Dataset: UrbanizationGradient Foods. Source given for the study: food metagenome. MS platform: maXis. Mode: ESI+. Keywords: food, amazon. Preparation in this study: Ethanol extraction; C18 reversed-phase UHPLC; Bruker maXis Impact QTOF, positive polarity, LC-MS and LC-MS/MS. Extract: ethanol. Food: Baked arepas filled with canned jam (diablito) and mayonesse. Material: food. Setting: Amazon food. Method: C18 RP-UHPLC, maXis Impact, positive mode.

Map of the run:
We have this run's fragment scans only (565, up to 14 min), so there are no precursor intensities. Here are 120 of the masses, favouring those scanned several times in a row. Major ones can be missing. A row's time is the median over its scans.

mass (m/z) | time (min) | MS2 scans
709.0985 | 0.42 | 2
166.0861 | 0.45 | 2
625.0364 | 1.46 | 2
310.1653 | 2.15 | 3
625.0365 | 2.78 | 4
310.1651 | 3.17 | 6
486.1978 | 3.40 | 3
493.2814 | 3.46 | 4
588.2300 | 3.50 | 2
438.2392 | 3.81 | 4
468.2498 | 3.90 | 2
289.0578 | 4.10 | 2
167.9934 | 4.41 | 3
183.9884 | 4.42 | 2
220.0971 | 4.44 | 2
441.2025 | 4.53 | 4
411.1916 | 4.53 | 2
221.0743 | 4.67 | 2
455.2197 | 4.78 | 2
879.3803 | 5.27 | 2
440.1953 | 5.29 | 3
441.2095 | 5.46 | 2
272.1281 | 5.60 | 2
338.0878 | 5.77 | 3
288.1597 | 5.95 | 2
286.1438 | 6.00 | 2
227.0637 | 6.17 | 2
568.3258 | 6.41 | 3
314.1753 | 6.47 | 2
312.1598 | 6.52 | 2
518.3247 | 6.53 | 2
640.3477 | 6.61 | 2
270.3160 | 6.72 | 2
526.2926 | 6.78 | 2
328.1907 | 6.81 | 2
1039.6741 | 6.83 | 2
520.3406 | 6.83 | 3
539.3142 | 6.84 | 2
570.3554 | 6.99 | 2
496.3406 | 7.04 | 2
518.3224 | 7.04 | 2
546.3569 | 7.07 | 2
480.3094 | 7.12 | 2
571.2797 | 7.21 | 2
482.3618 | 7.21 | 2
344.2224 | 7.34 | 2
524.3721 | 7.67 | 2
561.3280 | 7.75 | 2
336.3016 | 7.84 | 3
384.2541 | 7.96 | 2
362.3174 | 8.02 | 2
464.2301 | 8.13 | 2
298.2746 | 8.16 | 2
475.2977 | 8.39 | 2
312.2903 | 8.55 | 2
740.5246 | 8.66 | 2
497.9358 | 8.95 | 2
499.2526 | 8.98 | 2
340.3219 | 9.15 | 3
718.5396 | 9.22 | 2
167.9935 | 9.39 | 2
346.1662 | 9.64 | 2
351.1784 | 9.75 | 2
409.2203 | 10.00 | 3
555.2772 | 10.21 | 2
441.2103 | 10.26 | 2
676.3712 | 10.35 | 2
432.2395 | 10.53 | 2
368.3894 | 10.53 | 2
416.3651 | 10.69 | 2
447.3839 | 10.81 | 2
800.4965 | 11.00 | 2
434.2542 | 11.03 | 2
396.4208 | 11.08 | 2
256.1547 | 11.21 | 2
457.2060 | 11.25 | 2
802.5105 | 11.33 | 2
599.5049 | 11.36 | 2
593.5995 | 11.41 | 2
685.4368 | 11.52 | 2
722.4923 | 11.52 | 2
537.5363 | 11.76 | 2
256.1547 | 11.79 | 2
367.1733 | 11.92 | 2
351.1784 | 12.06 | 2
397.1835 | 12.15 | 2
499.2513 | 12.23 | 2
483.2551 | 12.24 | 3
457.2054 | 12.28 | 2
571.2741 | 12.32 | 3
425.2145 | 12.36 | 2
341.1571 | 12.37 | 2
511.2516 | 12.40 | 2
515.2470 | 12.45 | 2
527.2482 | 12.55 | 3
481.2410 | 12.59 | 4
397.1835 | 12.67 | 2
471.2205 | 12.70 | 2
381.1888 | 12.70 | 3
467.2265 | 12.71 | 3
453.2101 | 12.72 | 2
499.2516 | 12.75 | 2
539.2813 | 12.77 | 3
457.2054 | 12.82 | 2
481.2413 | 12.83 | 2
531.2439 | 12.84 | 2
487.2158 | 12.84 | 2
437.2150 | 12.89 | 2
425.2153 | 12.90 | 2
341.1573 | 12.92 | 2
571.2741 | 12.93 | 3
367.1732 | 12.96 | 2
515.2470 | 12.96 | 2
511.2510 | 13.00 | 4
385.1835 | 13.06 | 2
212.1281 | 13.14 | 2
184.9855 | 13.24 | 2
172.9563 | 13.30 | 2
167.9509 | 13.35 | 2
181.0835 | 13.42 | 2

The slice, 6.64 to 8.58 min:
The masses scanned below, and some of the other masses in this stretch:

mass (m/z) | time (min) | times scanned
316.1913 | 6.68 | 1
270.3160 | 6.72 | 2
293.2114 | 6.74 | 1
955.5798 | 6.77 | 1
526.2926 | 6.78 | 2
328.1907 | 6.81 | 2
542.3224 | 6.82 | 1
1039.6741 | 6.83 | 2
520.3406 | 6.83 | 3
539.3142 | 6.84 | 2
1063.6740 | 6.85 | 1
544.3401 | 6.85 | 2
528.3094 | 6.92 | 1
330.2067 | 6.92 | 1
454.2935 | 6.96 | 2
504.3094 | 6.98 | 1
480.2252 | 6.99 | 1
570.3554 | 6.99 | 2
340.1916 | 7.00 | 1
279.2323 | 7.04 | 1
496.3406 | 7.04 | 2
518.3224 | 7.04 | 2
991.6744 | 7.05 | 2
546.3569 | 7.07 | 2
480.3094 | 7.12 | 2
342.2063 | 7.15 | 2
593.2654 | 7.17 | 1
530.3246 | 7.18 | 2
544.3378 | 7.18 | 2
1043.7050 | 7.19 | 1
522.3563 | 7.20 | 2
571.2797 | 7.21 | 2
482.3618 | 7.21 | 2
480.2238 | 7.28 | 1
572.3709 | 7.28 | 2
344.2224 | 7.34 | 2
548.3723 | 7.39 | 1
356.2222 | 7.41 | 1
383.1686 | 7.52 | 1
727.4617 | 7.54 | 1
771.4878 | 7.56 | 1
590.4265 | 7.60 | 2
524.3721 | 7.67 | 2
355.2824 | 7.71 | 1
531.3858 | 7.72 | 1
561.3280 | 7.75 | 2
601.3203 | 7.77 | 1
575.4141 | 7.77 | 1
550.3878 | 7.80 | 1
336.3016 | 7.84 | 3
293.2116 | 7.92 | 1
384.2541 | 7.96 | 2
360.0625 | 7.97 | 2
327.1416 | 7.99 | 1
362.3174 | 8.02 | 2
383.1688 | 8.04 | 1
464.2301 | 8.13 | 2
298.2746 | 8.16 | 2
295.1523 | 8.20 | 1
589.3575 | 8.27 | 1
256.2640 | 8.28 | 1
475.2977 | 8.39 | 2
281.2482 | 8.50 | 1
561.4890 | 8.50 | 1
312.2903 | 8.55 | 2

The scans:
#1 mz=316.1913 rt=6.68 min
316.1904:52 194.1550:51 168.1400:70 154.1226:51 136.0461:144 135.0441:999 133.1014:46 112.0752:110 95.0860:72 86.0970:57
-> [M+H]+ of C19H25NO3, probably piperettine, O=C(CCCCC=Cc1ccc2c(c1)OCO2)N1CCCCC1. Confidence 0.76. Likely class: Benzodioxoles.
Chance of each structure for C19H25NO3 [M+H]+:
- piperettine, O=C(CCCCC=Cc1ccc2c(c1)OCO2)N1CCCCC1: 0.76
- not listed: 0.24
Assigned peaks:
- 86.0970 = C5H12N+ from *N1CCCCC1
- 95.0860 = C7H11+
- 112.0752 = C6H10NO+ from *C(=O)N1CCCCC1
- 133.1014 = C10H13+
- 135.0441 = C8H7O2+
- 154.1226 = C9H16NO+ from *CCCC(=O)N1CCCCC1
- 316.1904 = C19H26NO3+ (precursor)

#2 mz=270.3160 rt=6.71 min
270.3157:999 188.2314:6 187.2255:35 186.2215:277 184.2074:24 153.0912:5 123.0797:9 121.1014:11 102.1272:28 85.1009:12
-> The ion is C18H40N+. Confidence 1.00. Likely class: Organonitrogen compounds.
Assigned peaks:
- 85.1009 = C6H13+
- 102.1272 = C6H16N+
- 186.2215 = C12H28N+ loss of C6H12
- 270.3157 = C18H40N+ (precursor)

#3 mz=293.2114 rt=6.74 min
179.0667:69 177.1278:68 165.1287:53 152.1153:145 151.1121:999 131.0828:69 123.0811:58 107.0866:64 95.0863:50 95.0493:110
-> Ion formula probably C18H29O3+. The call may need more than this one scan. Confidence 0.80.
Assigned peaks:
- 95.0493 = C6H7O+
- 95.0863 = C7H11+
- 123.0811 = C8H11O+
- 151.1121 = C10H15O+
- 177.1278 = C12H17O+

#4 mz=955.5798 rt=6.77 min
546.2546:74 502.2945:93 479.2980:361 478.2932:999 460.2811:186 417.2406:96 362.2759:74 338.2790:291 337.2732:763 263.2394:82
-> Ion formula probably C46H89N2O14P2+. Confidence 0.82. Likely class: Glycerophospholipids.
Assigned peaks:
- 337.2732 = C21H37O3+
- 460.2811 = C23H43NO6P+

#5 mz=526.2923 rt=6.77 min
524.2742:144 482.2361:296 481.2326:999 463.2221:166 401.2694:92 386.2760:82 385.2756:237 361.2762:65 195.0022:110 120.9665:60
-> A weak lead: LPE 22:6, C27H44NO7P, [M+H]+. This scan alone may not settle the call. Confidence 0.55.
Assigned peaks:
- 401.2694 = C25H37O4+
- 463.2221 = C25H36O6P+
- 481.2326 = C25H38O7P+ loss of C2H7N

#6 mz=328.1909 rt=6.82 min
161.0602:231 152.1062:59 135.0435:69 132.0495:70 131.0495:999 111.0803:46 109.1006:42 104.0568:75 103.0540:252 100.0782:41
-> The ion is C20H26NO3+. Confidence 1.00. Likely class: Benzodioxoles.
Assigned peaks:
- 103.0540 = C8H7+
- 109.1006 = C8H13+
- 111.0803 = C7H11O+
- 131.0495 = C9H7O+
- 135.0435 = C8H7O2+
- 152.1062 = C9H14NO+
- 161.0602 = C10H9O2+

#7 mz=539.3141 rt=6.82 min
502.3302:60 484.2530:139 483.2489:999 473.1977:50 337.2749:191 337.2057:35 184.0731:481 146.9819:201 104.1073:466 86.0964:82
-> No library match. No confident formula. By mass alone: 104.1073 C5H14NO+, 86.0964 C5H12N+.

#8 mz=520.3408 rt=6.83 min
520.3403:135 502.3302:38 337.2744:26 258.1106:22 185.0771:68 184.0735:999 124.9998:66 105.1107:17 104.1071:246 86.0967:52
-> [M+H]+ of LPC 18:2, C26H50NO7P (rule-based lipid annotation).
Assigned peaks:
- 86.0967 = C5H12N+
- 104.1071 = C5H14NO+
- 124.9998 = C2H6O4P+
- 184.0735 = C5H15NO4P+
- 520.3403 = C26H51NO7P+ (precursor)

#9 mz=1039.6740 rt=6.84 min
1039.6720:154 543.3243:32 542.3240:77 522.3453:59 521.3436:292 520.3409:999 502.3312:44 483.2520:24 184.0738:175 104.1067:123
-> Comes out with scan 8, and the two masses fit one molecule, C26H50NO7P, as [M+H]+ there and [2M+H]+ here. So this ion is probably C52H101N2O14P2+.

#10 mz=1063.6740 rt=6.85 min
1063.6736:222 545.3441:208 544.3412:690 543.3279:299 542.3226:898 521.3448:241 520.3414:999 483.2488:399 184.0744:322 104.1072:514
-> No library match. No confident formula. By mass alone: 104.1072 C5H14NO+.

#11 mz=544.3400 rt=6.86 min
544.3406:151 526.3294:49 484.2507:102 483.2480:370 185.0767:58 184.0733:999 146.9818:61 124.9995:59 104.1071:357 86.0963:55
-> Likely the lipid LPC 20:4 (C28H50NO7P, [M+H]+). Confidence 0.73.
Assigned peaks:
- 86.0963 = C5H12N+
- 104.1071 = C5H14NO+
- 124.9995 = C2H6O4P+
- 184.0733 = C5H15NO4P+
- 526.3294 = C28H49NO6P+ loss of H2O
- 544.3406 = C28H51NO7P+ (precursor)

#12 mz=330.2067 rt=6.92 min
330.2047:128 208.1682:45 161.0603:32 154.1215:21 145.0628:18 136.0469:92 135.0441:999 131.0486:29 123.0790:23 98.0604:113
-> [M+H]+ of C20H27NO3; best candidate, uncertain: Piperamide-C9:1, O=C(CCCCCCC=Cc1ccc2c(c1)OCO2)N1CCCC1. Confidence 0.63. Likely class: Benzodioxoles.
Chance of each structure for C20H27NO3 [M+H]+:
- Piperamide-C9:1, O=C(CCCCCCC=Cc1ccc2c(c1)OCO2)N1CCCC1: 0.63
- not listed: 0.37
Assigned peaks:
- 98.0604 = C5H8NO+
- 135.0441 = C8H7O2+
- 330.2047 = C20H28NO3+ (precursor)

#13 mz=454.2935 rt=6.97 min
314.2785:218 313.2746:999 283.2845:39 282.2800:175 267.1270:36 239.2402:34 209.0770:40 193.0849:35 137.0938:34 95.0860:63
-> lysophosphatidylethanolamine; LPE 16:0; C21H44NO7P; [M+H]+.
Assigned peaks:
- 95.0860 = C7H11+
- 282.2800 = C18H36NO+
- 313.2746 = C19H37O3+

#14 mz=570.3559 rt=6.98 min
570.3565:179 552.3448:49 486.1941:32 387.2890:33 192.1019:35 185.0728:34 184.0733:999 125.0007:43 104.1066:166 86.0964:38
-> lysophosphatidylcholine; LPC 22:5; C30H52NO7P; [M+H]+.
Assigned peaks:
- 104.1066 = C5H14NO+
- 125.0007 = C2H6O4P+
- 184.0733 = C5H15NO4P+
- 552.3448 = C30H51NO6P+ loss of H2O
- 570.3565 = C30H53NO7P+ (precursor)

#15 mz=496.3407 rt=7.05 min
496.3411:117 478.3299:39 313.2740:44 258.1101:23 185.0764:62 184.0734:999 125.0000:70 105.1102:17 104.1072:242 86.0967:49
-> lysophosphatidylcholine; LPC 16:0; C24H50NO7P; [M+H]+.
Assigned peaks:
- 86.0967 = C5H12N+
- 104.1072 = C5H14NO+
- 125.0000 = C2H6O4P+
- 184.0734 = C5H15NO4P+
- 313.2740 = C19H37O3+
- 496.3411 = C24H51NO7P+ (precursor)

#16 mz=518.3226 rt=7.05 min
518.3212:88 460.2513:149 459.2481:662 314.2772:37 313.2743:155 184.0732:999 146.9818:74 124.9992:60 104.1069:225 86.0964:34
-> Elutes with scan 15, and the two masses fit one molecule, C24H50NO7P, as [M+H]+ there and [M+Na]+ here. That would make the ion C24H50NNaO7P+.
Assigned peaks:
- 104.1069 = C5H14NO+
- 146.9818 = C2H5NaO4P+
- 313.2743 = C19H37O3+
- 459.2481 = C21H41NaO7P+ loss of C3H9N
- 518.3212 = C24H50NNaO7P+ (precursor)

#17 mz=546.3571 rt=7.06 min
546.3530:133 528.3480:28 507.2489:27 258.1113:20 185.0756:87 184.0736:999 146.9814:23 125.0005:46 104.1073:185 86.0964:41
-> Likely the lipid LPC 20:3 (C28H52NO7P, [M+H]+). Confidence 0.73.
Assigned peaks:
- 86.0964 = C5H12N+
- 104.1073 = C5H14NO+
- 125.0005 = C2H6O4P+
- 184.0736 = C5H15NO4P+
- 546.3530 = C28H53NO7P+ (precursor)

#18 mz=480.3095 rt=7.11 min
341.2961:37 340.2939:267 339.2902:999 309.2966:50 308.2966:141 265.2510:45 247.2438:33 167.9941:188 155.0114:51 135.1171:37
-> LPE 18:1, C23H46NO7P, [M+H]+; lysophosphatidylethanolamine by its class-specific fragments. The chain is known only by its carbons and double bonds.
Assigned peaks:
- 339.2902 = C21H39O3+

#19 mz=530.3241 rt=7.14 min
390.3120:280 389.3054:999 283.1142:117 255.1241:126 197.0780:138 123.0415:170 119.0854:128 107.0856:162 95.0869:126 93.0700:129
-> Lipid: LPE 22:4 (C27H48NO7P, [M+H]+).
Assigned peaks:
- 93.0700 = C7H9+
- 107.0856 = C8H11+
- 119.0854 = C9H11+
- 389.3054 = C25H41O3+
- 390.3120 = C21H45NO3P+

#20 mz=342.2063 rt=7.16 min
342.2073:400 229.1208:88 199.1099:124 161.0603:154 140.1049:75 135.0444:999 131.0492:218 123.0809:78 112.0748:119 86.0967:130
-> The ion is C21H28NO3+. Confidence 1.00. Likely class: Benzodioxoles.
Assigned peaks:
- 86.0967 = C5H12N+
- 112.0748 = C6H10NO+
- 123.0809 = C8H11O+
- 131.0492 = C9H7O+
- 135.0444 = C8H7O2+
- 161.0603 = C10H9O2+
- 342.2073 = C21H28NO3+ (precursor)

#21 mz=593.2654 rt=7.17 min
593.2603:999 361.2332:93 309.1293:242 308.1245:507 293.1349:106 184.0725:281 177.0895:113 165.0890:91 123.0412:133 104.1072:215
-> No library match. No confident formula. By mass alone: 104.1072 C5H14NO+.

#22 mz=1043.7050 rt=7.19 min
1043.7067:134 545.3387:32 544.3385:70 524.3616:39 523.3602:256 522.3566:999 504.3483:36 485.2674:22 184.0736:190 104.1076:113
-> The ion is C52H105N2O14P2+. Much of the strong signal is not assigned to this ion.

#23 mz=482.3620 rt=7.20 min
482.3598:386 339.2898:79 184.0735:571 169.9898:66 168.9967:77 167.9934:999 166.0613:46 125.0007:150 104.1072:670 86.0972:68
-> Ion formula probably C24H53NO6P+. Confidence 0.87. Likely class: Glycerophospholipids. This scan alone may not settle the call.
Assigned peaks:
- 86.0972 = C5H12N+
- 104.1072 = C5H14NO+
- 125.0007 = C2H6O4P+
- 184.0735 = C5H15NO4P+
- 339.2898 = C21H39O3+
- 482.3598 = C24H53NO6P+ (precursor)

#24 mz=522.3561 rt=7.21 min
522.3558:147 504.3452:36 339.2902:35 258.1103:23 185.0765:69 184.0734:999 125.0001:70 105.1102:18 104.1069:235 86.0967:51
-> LPC 18:1, C26H52NO7P, [M+H]+; lysophosphatidylcholine by its class-specific fragments.
Assigned peaks:
- 86.0967 = C5H12N+
- 104.1069 = C5H14NO+
- 125.0001 = C2H6O4P+
- 184.0734 = C5H15NO4P+
- 522.3558 = C26H53NO7P+ (precursor)

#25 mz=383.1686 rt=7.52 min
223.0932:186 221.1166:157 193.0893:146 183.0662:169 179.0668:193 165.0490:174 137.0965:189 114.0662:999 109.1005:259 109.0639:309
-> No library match. No confident formula. Precursor loses C6H10O5 to 221.1166. By mass alone: 137.0965 C9H13O+, 114.0662 C4H8N3O+, 109.1005 C8H13+.

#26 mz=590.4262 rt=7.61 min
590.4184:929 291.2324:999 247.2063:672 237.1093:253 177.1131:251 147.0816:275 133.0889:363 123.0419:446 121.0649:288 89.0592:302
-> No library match. No confident formula. By mass alone: 121.0649 C8H9O+, 89.0592 C4H9O2+.

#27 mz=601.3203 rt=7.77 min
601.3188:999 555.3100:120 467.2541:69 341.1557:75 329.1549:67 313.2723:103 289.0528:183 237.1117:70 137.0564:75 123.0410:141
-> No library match. No confident formula.

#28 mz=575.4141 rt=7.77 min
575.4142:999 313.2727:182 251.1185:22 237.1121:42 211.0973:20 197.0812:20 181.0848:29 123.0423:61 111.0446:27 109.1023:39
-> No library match. No confident formula. By mass alone: 111.0446 C6H7O2+.

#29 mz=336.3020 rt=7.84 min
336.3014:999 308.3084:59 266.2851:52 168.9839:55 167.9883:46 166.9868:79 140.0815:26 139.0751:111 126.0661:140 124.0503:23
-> Ion formula probably C20H38N3O+. This scan alone may not settle the call.

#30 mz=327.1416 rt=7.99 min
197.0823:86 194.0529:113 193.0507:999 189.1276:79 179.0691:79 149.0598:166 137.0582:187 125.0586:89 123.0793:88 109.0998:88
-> Ion formula probably C14H24NaO7+. The call may need more than this one scan. Much of the strong signal is not assigned to this ion.

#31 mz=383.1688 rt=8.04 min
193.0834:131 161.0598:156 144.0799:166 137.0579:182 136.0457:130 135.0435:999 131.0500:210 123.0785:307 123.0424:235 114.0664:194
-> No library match. No confident formula. By mass alone: 144.0799 C10H10N+.

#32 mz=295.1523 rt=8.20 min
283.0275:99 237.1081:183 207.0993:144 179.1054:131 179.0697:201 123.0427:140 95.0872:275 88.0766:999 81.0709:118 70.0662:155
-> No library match. No confident formula.

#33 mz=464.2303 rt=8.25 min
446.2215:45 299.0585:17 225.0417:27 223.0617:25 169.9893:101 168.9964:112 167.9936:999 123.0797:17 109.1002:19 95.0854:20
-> Ion C25H38NO3S2+, likely [M+H]+ of C25H37NO3S2; structure open. Confidence 0.79. Likely class: Benzothiazoles.
Chance of each structure for C25H37NO3S2 [M+H]+:
- O=C(O)CCCCCCCCCCCCCCCCC(=O)Sc1nc2ccccc2s1 (in silico): 0.17
- not listed: 0.83
Assigned peaks:
- 167.9936 = C7H6NS2+

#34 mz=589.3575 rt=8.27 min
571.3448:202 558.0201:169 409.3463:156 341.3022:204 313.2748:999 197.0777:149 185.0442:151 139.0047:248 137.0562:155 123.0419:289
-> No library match. No confident formula. Precursor loses H2O to 571.3448.

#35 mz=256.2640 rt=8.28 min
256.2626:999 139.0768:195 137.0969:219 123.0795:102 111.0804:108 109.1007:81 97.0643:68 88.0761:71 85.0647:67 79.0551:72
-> The ion is C16H34NO+. This scan alone may not settle the call.

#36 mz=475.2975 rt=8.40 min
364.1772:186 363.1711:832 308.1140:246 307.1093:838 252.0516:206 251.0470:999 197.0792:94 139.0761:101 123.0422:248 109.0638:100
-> Ion C28H44O4P+, likely [M+H]+ of C28H43O4P; structure open. Confidence 0.84. Likely class: Organic phosphoric acids and derivatives. This scan alone may not settle the call.
Assigned peaks:
- 109.0638 = C7H9O+
- 251.0470 = C12H12O4P+
- 307.1093 = C16H20O4P+
- 363.1711 = C20H28O4P+

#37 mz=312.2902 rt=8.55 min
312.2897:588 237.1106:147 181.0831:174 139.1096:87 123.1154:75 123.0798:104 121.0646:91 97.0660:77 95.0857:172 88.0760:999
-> The ion is C19H38NO2+. This scan alone may not settle the call. Confidence 0.98.
Assigned peaks:
- 88.0760 = C4H10NO+
- 95.0857 = C7H11+
- 121.0646 = C8H9O+
- 123.0798 = C8H11O+
- 312.2897 = C19H38NO2+ (precursor)

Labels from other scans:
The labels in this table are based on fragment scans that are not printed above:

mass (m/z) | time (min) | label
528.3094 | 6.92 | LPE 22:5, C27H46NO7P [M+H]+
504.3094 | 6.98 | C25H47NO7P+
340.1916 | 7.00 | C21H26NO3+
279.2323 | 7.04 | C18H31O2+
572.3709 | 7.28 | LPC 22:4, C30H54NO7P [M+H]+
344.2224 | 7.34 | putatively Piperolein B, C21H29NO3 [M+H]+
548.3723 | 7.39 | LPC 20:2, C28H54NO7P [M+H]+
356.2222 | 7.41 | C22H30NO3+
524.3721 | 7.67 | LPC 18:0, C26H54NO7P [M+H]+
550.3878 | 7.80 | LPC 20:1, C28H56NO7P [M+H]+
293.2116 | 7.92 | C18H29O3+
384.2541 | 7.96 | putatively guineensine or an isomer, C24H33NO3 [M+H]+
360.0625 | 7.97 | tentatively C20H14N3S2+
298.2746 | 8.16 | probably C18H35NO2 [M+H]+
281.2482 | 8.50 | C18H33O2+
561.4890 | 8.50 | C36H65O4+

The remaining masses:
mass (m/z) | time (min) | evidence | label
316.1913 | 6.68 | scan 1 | likely piperettine, C19H25NO3 [M+H]+
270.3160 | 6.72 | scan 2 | C18H40N+
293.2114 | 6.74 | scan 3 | tentatively C18H29O3+
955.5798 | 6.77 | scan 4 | tentatively C46H89N2O14P2+
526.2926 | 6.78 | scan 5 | tentatively LPE 22:6, C27H44NO7P [M+H]+
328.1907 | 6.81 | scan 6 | C20H26NO3+
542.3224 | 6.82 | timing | probably [M+Na]+ of the molecule that gives 520.3406 (LPC 18:2)
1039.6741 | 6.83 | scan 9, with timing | probably [2M+H]+ of the molecule that gives 520.3406 (LPC 18:2)
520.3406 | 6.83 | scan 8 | LPC 18:2, C26H50NO7P [M+H]+
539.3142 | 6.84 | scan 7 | no label
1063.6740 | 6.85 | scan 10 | no label
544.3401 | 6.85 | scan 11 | likely LPC 20:4, C28H50NO7P [M+H]+
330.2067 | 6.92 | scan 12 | tentatively Piperamide-C9:1, C20H27NO3 [M+H]+
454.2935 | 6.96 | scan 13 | LPE 16:0, C21H44NO7P [M+H]+
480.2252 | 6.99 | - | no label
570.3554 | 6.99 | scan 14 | LPC 22:5, C30H52NO7P [M+H]+
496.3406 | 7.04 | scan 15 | LPC 16:0, C24H50NO7P [M+H]+
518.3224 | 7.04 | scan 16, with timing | probably [M+Na]+ of the molecule that gives 496.3406 (LPC 16:0)
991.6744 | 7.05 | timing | probably [2M+H]+ of the molecule that gives 496.3406 (LPC 16:0)
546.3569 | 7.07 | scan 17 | likely LPC 20:3, C28H52NO7P [M+H]+
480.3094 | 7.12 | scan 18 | LPE 18:1, C23H46NO7P [M+H]+
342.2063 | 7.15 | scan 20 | C21H28NO3+
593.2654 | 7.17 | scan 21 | no label
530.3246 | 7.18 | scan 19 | LPE 22:4, C27H48NO7P [M+H]+
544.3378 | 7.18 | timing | probably [M+Na]+ of the molecule that gives 522.3563 (LPC 18:1)
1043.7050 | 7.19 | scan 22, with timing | probably [2M+H]+ of the molecule that gives 522.3563 (LPC 18:1)
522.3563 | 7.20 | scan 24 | LPC 18:1, C26H52NO7P [M+H]+
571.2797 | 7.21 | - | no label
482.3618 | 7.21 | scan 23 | tentatively C24H53NO6P+
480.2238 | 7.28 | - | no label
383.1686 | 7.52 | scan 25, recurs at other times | no label (perhaps background, or a peak's tail)
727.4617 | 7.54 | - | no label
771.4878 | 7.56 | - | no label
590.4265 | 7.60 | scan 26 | no label
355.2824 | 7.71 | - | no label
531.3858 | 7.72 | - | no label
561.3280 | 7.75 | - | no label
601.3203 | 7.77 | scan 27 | no label
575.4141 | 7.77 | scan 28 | no label
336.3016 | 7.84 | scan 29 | tentatively C20H38N3O+
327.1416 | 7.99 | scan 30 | tentatively C14H24NaO7+ (the spectrum may be mixed)
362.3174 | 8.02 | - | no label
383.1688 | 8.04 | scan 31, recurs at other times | no label (perhaps background, or a peak's tail)
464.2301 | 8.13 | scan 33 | probably C25H37NO3S2 [M+H]+
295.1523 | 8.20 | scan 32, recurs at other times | no label (perhaps background, or a peak's tail)
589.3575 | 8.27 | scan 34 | no label
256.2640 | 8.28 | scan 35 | probably C16H34NO+
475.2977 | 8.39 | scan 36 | probably C28H43O4P [M+H]+
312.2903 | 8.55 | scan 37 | probably C19H38NO2+

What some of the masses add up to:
- At 6.83 min, 3 masses probably come from one molecule, LPC 18:2 (C26H50NO7P): 520.3406 [M+H]+, 542.3224 [M+Na]+ and 1039.6741 [2M+H]+.
- At 7.04 min, 3 masses probably come from one molecule, LPC 16:0 (C24H50NO7P): 496.3406 [M+H]+, 518.3224 [M+Na]+ and 991.6744 [2M+H]+.
- At 7.20 min, 3 masses probably come from one molecule, LPC 18:1 (C26H52NO7P): 522.3563 [M+H]+, 544.3378 [M+Na]+ and 1043.7050 [2M+H]+.